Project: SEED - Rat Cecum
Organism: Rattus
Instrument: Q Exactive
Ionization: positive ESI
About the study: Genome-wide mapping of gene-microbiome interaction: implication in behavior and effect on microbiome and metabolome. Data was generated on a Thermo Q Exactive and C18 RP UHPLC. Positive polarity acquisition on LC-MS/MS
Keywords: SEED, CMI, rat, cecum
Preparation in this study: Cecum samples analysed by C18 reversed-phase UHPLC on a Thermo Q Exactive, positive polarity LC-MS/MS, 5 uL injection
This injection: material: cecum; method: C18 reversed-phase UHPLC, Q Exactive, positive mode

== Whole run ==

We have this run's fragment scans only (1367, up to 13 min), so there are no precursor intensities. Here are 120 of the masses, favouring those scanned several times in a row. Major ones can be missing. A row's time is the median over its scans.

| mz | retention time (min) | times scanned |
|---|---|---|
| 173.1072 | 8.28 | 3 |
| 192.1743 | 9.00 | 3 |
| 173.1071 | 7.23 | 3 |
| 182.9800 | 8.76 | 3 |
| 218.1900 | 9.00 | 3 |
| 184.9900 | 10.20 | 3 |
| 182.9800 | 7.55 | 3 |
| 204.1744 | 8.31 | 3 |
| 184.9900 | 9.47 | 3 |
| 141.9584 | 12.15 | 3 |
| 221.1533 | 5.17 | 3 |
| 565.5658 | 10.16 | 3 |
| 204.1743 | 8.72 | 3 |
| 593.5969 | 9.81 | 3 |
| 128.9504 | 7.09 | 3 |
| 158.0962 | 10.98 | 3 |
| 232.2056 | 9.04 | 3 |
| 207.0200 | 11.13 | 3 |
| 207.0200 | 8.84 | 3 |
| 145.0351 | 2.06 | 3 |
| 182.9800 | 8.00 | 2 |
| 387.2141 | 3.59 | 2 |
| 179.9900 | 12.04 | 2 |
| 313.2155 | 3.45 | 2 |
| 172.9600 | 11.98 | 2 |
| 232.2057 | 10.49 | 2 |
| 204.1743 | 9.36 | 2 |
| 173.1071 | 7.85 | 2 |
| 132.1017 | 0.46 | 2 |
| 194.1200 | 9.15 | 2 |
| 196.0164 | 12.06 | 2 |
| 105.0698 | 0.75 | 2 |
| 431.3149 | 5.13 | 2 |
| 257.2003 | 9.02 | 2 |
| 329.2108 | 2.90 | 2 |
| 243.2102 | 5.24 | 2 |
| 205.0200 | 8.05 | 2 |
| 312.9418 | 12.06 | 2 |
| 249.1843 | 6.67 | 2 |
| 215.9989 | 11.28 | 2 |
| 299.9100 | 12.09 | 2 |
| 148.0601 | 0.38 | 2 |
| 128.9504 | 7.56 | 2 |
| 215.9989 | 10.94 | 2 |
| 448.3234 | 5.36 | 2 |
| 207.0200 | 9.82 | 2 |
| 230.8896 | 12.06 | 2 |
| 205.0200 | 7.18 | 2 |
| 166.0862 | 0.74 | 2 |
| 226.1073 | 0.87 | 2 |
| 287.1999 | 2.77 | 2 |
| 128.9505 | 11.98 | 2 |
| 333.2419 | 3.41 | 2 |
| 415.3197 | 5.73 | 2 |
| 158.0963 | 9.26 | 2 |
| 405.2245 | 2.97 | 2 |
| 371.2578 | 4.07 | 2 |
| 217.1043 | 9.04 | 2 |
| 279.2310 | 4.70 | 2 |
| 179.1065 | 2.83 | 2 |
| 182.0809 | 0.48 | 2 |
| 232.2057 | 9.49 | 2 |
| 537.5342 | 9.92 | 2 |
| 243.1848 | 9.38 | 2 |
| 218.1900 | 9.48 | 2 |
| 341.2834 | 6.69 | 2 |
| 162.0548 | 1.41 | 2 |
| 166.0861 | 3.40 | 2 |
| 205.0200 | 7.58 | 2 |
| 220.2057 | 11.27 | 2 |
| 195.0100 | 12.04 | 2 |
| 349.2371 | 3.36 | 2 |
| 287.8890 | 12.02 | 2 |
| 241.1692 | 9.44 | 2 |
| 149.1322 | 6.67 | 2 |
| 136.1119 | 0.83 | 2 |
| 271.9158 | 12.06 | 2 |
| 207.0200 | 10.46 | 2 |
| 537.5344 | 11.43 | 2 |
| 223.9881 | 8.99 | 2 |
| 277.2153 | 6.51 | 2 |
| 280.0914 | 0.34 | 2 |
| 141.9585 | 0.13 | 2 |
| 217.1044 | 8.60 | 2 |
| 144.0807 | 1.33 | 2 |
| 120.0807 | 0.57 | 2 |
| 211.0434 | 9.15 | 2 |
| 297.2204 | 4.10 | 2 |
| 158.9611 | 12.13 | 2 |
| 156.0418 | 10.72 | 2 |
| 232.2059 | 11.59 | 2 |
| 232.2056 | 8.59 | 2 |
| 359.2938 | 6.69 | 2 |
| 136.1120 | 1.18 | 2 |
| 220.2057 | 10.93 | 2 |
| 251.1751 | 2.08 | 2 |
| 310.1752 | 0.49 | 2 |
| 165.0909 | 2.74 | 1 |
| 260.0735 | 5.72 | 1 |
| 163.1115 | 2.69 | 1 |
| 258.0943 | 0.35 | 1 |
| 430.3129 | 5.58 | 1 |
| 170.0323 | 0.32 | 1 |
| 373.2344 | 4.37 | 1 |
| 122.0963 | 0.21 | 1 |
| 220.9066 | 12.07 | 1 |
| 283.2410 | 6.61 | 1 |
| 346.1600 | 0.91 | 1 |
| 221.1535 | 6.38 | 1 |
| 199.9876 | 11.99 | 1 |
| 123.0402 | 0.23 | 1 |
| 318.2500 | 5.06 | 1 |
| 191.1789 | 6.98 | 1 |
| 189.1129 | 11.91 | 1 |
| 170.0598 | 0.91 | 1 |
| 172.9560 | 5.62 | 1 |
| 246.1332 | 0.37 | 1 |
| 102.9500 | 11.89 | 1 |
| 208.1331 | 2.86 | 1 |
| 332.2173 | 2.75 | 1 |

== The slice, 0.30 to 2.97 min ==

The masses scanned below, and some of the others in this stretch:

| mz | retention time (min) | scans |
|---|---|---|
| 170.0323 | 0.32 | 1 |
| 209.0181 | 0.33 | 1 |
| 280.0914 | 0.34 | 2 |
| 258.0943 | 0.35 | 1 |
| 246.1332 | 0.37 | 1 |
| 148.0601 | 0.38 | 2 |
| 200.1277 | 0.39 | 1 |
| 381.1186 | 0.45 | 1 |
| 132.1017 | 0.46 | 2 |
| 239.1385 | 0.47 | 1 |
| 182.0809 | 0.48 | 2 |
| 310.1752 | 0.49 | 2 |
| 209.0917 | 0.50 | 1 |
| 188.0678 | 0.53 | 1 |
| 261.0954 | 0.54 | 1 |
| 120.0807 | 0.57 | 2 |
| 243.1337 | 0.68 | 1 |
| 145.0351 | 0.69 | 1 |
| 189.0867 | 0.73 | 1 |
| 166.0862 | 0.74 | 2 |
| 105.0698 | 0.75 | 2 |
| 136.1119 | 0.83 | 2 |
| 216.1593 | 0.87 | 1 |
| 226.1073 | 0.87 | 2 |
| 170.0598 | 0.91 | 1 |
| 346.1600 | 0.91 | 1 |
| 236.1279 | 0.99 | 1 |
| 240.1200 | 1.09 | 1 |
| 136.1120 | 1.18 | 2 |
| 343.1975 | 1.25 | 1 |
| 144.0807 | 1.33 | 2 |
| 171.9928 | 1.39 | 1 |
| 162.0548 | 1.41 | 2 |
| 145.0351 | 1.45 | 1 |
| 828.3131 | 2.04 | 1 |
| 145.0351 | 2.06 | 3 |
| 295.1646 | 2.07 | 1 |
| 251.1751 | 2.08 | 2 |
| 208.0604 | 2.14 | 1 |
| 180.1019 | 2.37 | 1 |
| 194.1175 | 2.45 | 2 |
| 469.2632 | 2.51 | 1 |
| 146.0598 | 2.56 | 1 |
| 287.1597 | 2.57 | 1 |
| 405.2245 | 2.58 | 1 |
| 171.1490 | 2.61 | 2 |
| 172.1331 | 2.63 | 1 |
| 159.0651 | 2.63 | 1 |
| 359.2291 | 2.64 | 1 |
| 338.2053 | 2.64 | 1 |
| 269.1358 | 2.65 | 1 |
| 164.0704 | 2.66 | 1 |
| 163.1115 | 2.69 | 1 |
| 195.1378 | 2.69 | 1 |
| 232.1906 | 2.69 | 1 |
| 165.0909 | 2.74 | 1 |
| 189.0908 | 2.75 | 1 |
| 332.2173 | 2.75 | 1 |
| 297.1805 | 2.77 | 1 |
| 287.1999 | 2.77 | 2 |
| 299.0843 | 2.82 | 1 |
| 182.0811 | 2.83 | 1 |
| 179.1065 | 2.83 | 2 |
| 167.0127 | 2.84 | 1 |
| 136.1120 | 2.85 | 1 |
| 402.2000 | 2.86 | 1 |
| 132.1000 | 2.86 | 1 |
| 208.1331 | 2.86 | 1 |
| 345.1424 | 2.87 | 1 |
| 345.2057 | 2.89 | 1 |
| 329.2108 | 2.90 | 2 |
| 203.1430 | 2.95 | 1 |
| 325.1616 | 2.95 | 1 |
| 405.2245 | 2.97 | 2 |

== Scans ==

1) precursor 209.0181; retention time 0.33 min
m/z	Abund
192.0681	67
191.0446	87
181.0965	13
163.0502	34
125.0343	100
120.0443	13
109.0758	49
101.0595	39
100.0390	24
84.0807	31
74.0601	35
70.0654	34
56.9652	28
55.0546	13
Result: Small ions: 125.0343 C5H5N2O2+, 100.0390 C4H6NO2+. No confident formula. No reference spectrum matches.

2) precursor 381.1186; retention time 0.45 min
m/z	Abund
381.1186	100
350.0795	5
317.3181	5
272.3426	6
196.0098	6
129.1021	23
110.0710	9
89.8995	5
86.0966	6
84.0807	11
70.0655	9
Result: Small ions: 129.1021 C6H13N2O+, 110.0710 C5H8N3+, 86.0966 C5H12N+, 84.0807 C5H10N+, 70.0655 C4H8N+. Possible markers: 110.0710 (histidine immonium), 86.0966 (leucine or isoleucine immonium), 84.0807 (lysine or pipecolate immonium). Candidate ion formulas, none certain: C19H17N4O5+ 0.11. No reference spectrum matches.

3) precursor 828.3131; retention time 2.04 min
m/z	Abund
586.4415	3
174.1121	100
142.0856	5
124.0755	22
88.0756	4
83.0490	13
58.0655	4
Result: Small ions: 174.1121 C8H16NO3+, 124.0755 C7H10NO+, 83.0490 C5H7O+. No confident formula. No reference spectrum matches.

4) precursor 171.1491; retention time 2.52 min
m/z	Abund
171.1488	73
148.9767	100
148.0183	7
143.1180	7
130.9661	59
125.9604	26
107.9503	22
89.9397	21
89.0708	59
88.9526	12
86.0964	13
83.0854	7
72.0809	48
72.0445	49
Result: Ion formula probably C9H19N2O+.

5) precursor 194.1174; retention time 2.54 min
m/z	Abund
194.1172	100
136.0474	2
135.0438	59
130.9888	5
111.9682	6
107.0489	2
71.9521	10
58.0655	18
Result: Tentatively (4-carboxyphenyl)methyl-trimethylazanium, C[N+](C)(C)Cc1ccc(C(=O)O)cc1 (C11H16NO2, [M]+). Confidence 0.57.
Candidates for C11H16NO2 [M]+, with the chance of each:
  (4-carboxyphenyl)methyl-trimethylazanium, C[N+](C)(C)Cc1ccc(C(=O)O)cc1: 57%
  (3-carboxyphenyl)methyl-trimethylazanium, C[N+](C)(C)Cc1cccc(C(=O)O)c1: 6%
  none of these: 37%
Peaks:
  194.1172 C11H16NO2+ (precursor)
  135.0438 C8H7O2+ (loss of C3H9N)
  58.0655 C3H8N+

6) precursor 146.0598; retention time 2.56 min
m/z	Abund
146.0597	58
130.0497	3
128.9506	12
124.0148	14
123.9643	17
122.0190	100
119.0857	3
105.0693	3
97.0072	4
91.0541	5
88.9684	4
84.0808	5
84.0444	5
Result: Ion formula C9H8NO+; adduct and structure open. Much of the strong signal is not assigned to this ion.

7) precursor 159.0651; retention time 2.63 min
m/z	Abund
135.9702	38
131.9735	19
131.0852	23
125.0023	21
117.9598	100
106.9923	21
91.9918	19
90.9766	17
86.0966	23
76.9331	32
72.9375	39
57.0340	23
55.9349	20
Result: Small ions: 57.0340 C3H5O+. No confident formula. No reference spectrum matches.

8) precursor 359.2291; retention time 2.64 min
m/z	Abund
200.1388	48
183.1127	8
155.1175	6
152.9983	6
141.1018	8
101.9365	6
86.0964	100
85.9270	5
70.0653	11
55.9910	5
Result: Tentatively Asn-Ile-Leu, CCC(C)C(NC(=O)C(N)CC(N)=O)C(=O)NC(CC(C)C)C(=O)O or a related isomer (C16H30N4O5, [M+H]+). Confidence 0.52. Likely class: Polypeptides.
Peaks:
  200.1388 C9H18N3O2+
  183.1127 C9H15N2O2+
  155.1175 C8H15N2O+
  141.1018 C7H13N2O+
  86.0964 C5H12N+
  70.0653 C4H8N+

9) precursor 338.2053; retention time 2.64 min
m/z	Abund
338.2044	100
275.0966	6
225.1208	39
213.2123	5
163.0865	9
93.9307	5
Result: Ion formula probably C15H29N3NaO4+. A better scan would help confirm this. Confidence 0.82.
Candidates for C15H29N3O4 [M+Na]+, with the chance of each:
  Leu-Ala-Leu, CC(C)CC(N)C(=O)NC(C)C(=O)NC(CC(C)C)C(=O)O: 12%
  none of these: 88%
Peaks:
  338.2044 C15H29N3NaO4+ (precursor)
  225.1208 C9H18N2NaO3+
  163.0865 C9H11N2O+

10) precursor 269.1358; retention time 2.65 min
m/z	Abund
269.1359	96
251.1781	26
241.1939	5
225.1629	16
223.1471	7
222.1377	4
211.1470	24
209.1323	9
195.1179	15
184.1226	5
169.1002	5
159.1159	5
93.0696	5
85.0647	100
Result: Ion formula probably C12H22NaO5+. The call may need more than this one scan. Confidence 0.64.
Peaks:
  269.1359 C12H22NaO5+ (precursor)
  93.0696 C7H9+
  85.0647 C5H9O+

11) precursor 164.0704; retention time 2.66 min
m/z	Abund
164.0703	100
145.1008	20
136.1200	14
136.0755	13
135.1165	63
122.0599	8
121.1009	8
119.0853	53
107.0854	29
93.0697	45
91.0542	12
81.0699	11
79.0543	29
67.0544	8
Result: Ion formula C9H10NO2+; adduct and structure open. A better scan would help confirm this.

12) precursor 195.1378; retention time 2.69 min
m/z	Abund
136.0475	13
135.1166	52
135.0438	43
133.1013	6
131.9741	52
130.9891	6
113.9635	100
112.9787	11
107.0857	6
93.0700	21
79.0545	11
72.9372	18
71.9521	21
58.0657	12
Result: C12H19O2+; most likely C12H18O2 as [M+H]+. No structure assigned. Much of the strong signal is not assigned to this ion.

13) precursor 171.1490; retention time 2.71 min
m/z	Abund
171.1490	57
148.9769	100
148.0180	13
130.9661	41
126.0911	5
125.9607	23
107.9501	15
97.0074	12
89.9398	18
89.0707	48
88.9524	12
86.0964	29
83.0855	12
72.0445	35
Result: Ion formula probably C9H19N2O+. Much of the strong signal is not assigned to this ion.

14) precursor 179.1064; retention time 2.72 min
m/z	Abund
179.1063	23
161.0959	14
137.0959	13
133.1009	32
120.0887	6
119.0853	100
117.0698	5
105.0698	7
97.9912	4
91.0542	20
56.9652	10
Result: C11H15O2+; most likely C11H14O2 as [M+H]+. No structure assigned. Confidence 0.78.
Peaks:
  179.1063 C11H15O2+ (precursor)
  161.0959 C11H13O+ (loss of H2O)
  137.0959 C9H13O+ (loss of C2H2O)
  133.1009 C10H13+ (loss of CH2O2)
  119.0853 C9H11+ (loss of C2H4O2)
  117.0698 C9H9+ (loss of C2H6O2)
  105.0698 C8H9+ (loss of C3H6O2)
  91.0542 C7H7+ (loss of C4H8O2)

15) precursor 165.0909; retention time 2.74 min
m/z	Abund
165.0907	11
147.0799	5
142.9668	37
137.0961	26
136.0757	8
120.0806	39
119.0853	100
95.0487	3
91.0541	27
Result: Mass differences fit CO to 137.0961, CH2O2 to 119.0853. Small ions: 137.0961 C9H13O+, 136.0757 C8H10NO+, 120.0806 C8H10N+, 119.0853 C9H11+, 91.0541 C7H7+. Possible markers: 120.0806 (phenylalanine immonium), 91.0541 (benzyl or tropylium). No confident formula. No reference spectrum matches.

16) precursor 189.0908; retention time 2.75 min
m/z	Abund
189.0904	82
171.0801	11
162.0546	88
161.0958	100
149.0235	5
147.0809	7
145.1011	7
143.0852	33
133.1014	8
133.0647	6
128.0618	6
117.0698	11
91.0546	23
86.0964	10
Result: Mass differences fit H2O to 171.0801, CO to 161.0958, CH2O2 to 143.0852. Small ions: 145.1011 C11H13+, 143.0852 C11H11+, 133.1014 C10H13+, 117.0698 C9H9+, 91.0546 C7H7+, 86.0964 C5H12N+. Possible markers: 91.0546 (benzyl or tropylium). No confident formula. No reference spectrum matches.

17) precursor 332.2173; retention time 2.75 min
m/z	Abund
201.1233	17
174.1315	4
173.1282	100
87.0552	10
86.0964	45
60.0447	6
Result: C15H30N3O5+; most likely C15H29N3O5 as [M+H]+. No structure assigned. Confidence 0.99. Likely class: Carboxylic acids and derivatives.
Candidates for C15H29N3O5 [M+H]+, with the chance of each:
  Ser-Ile-Ile, CCC(C)C(NC(=O)C(NC(=O)C(N)CO)C(C)CC)C(=O)O: 16%
  Ser-Ile-Leu, CCC(C)C(NC(=O)C(N)CO)C(=O)NC(CC(C)C)C(=O)O: 10%
  Ser-Leu-Leu, CC(C)CC(NC(=O)C(CC(C)C)NC(=O)C(N)CO)C(=O)O: 4%
  Ser-Leu-Ile, CCC(C)C(NC(=O)C(CC(C)C)NC(=O)C(N)CO)C(=O)O: 4%
  none of these: 66%
Peaks:
  201.1233 C9H17N2O3+
  173.1282 C8H17N2O2+
  87.0552 C3H7N2O+
  86.0964 C5H12N+
  60.0447 C2H6NO+

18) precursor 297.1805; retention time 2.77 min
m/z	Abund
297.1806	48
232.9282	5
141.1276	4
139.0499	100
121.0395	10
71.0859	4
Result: C15H25N2O4+; most likely C15H24N2O4 as [M+H]+. No structure assigned. A better scan would help confirm this. Confidence 0.77.
Candidates for C15H24N2O4 [M+H]+, with the chance of each:
  CCOC(=O)c1cnn(C)c1COC1CCCC(OC)C1: 10%
  none of these: 90%
Peaks:
  297.1806 C15H25N2O4+ (precursor)
  141.1276 C9H17O+
  139.0499 C6H7N2O2+
  121.0395 C6H5N2O+

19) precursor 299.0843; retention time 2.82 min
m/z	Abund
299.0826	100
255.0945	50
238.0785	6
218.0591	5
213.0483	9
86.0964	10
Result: Mass differences fit CO2 to 255.0945. Candidate ion formulas, none certain: C16H15N2O2S+ 0.69; C10H16N2NaO7+ 0.30. If right, neutral C16H14N2O2S, [M+H]+. Assuming C16H15N2O2S+: fragments: 255.0945 C15H15N2S+, 218.0591 C15H8NO+, 213.0483 C12H9N2S+. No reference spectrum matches.

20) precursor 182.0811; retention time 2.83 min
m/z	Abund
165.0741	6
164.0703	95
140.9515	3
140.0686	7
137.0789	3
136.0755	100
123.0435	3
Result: C9H12NO3+; most likely C9H11NO3 as [M+H]+. No structure assigned. Confidence 0.87.
Candidates for C9H11NO3 [M+H]+, with the chance of each:
  Tyrosine, NC(Cc1ccc(O)cc1)C(=O)O: 13%
  none of these: 87%
Peaks:
  164.0703 C9H10NO2+ (loss of H2O)
  136.0755 C8H10NO+ (loss of CH2O2)

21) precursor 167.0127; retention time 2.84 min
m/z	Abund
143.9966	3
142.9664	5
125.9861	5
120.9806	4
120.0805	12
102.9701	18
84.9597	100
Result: Probably not a sample metabolite as such: calcium adduct ion, CaC5H7N2O2+. Confidence 0.86.

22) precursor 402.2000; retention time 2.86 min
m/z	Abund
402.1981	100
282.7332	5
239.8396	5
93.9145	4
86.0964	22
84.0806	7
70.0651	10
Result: C19H29N3NaO5+; most likely C19H29N3O5 as [M+Na]+. No structure assigned. This ion alone may not settle the call. Confidence 0.70.
Peaks:
  402.1981 C19H29N3NaO5+ (precursor)
  86.0964 C5H12N+
  84.0806 C5H10N+
  70.0651 C4H8N+

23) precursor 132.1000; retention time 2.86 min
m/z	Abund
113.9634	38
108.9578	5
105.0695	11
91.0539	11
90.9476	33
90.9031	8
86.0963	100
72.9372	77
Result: C6H14NO2+; most likely C6H13NO2 as [M+H]+. No structure assigned. Much of the strong signal is not assigned to this ion.

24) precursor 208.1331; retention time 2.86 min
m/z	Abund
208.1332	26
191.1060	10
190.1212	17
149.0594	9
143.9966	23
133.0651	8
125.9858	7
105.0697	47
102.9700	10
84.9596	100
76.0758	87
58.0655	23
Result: Ion formula probably C12H18NO2+. Confidence 0.73. Likely class: Benzene and substituted derivatives.
Peaks:
  208.1332 C12H18NO2+ (precursor)
  191.1060 C12H15O2+ (loss of NH3)
  149.0594 C9H9O2+ (loss of C3H9N)
  133.0651 C9H9O+ (loss of C3H9NO)
  105.0697 C8H9+
  76.0758 C3H10NO+
  58.0655 C3H8N+

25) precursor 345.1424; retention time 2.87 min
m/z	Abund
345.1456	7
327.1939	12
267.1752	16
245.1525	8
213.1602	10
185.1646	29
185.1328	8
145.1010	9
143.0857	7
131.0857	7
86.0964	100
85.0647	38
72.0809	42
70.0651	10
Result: Ion formula probably C18H21N2O5+. The call may need more than this one scan. Confidence 0.63.
Candidates for C18H20N2O5 [M+H]+, with the chance of each:
  Tyr-Tyr, NC(Cc1ccc(O)cc1)C(=O)NC(Cc1ccc(O)cc1)C(=O)O: 46%
  none of these: 54%
Peaks:
  345.1456 C18H21N2O5+ (precursor)
  245.1525 C16H21O2+ (loss of C2N2O3)
  185.1328 C14H17+
  145.1010 C11H13+
  143.0857 C11H11+
  131.0857 C10H11+
  86.0964 C5H12N+
  85.0647 C5H9O+
  72.0809 C4H10N+
  70.0651 C4H8N+

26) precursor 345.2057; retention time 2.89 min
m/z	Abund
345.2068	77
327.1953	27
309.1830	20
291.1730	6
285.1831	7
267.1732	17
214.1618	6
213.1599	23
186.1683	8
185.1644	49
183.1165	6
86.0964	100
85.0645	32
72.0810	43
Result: Mass differences fit H2O to 327.1953. Small ions: 86.0964 C5H12N+, 85.0645 C5H9O+, 72.0810 C4H10N+. Possible markers: 86.0964 (leucine or isoleucine immonium). No confident formula. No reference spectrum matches.

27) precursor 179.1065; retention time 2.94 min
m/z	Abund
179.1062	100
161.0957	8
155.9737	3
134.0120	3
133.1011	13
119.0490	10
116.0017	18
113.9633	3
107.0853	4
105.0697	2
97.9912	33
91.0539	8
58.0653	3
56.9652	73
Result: Ion formula C11H15O2+; adduct and structure open. A better scan would help confirm this.

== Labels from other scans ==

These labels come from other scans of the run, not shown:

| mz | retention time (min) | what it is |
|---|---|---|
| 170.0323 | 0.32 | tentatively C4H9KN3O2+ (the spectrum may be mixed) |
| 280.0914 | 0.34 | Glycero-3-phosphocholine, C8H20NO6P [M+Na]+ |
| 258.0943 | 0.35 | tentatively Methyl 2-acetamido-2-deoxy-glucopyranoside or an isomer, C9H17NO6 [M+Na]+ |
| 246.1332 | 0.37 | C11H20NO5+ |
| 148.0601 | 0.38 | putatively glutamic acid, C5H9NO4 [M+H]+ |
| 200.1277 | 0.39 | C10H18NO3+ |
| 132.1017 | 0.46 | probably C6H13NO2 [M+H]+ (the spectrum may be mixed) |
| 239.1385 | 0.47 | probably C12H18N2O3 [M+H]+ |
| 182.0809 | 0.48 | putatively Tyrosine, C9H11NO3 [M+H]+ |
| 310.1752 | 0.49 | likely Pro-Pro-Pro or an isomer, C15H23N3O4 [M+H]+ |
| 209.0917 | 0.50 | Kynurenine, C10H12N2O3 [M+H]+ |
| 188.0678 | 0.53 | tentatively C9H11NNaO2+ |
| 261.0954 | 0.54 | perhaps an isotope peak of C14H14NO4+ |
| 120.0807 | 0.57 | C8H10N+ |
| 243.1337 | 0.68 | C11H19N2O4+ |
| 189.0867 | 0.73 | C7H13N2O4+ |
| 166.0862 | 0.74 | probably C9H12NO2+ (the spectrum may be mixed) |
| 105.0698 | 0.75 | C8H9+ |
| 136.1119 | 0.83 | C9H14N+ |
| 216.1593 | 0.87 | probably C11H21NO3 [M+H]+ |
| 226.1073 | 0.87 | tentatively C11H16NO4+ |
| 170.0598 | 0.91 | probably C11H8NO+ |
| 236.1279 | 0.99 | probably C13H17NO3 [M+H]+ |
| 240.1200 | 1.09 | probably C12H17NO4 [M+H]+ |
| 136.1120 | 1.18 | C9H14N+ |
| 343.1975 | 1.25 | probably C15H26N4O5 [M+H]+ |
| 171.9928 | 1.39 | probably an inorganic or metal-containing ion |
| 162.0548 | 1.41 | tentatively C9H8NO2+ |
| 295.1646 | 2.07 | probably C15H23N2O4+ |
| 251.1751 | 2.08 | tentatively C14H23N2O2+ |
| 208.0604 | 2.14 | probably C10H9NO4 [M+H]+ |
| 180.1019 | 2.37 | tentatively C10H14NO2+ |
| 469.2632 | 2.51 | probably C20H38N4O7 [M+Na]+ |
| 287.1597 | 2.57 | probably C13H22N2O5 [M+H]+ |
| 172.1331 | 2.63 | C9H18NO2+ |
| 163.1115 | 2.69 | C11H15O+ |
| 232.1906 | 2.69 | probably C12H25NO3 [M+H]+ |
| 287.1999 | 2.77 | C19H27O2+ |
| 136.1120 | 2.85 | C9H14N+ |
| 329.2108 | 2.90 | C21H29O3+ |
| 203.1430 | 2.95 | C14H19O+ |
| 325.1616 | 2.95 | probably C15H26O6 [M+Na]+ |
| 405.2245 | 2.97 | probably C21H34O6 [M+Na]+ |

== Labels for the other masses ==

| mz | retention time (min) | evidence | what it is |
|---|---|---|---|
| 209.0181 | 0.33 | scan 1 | unknown |
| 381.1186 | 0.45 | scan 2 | unknown |
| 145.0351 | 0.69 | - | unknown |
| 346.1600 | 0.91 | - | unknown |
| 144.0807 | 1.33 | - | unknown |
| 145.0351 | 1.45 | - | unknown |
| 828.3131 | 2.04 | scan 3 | unknown |
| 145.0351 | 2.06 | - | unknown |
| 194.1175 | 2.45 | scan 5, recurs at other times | tentatively (4-carboxyphenyl)methyl-trimethylazanium, C11H16NO2 [M]+, usually a lab contaminant (perhaps background, or a peak's tail) |
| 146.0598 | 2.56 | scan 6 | probably C9H8NO+ (the spectrum may be mixed) |
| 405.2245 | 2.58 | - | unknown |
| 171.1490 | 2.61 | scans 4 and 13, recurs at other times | tentatively C9H19N2O+ (perhaps background, or a peak's tail) |
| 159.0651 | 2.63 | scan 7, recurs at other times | unknown (perhaps background, or a peak's tail) |
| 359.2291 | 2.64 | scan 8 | tentatively Asn-Ile-Leu or an isomer, C16H30N4O5 [M+H]+ |
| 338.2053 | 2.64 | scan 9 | tentatively C15H29N3NaO4+ |
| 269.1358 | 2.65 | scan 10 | tentatively C12H22NaO5+ |
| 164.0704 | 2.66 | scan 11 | probably C9H10NO2+ |
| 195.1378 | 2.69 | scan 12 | probably C12H18O2 [M+H]+ (the spectrum may be mixed) |
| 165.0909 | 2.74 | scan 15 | unknown |
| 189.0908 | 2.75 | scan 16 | unknown |
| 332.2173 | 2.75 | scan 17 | probably C15H29N3O5 [M+H]+ |
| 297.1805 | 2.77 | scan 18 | probably C15H24N2O4 [M+H]+ |
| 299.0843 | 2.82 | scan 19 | unknown |
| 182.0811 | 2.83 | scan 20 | probably C9H11NO3 [M+H]+ |
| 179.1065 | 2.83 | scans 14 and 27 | probably C11H14O2 [M+H]+ |
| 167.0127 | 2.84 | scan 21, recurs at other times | probably a calcium adduct ion (perhaps background, or a peak's tail) |
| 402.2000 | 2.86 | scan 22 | probably C19H29N3O5 [M+Na]+ |
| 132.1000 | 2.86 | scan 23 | probably C6H13NO2 [M+H]+ (the spectrum may be mixed) |
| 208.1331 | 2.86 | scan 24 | tentatively C12H18NO2+ |
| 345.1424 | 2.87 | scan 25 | tentatively C18H21N2O5+ |
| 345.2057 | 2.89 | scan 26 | unknown |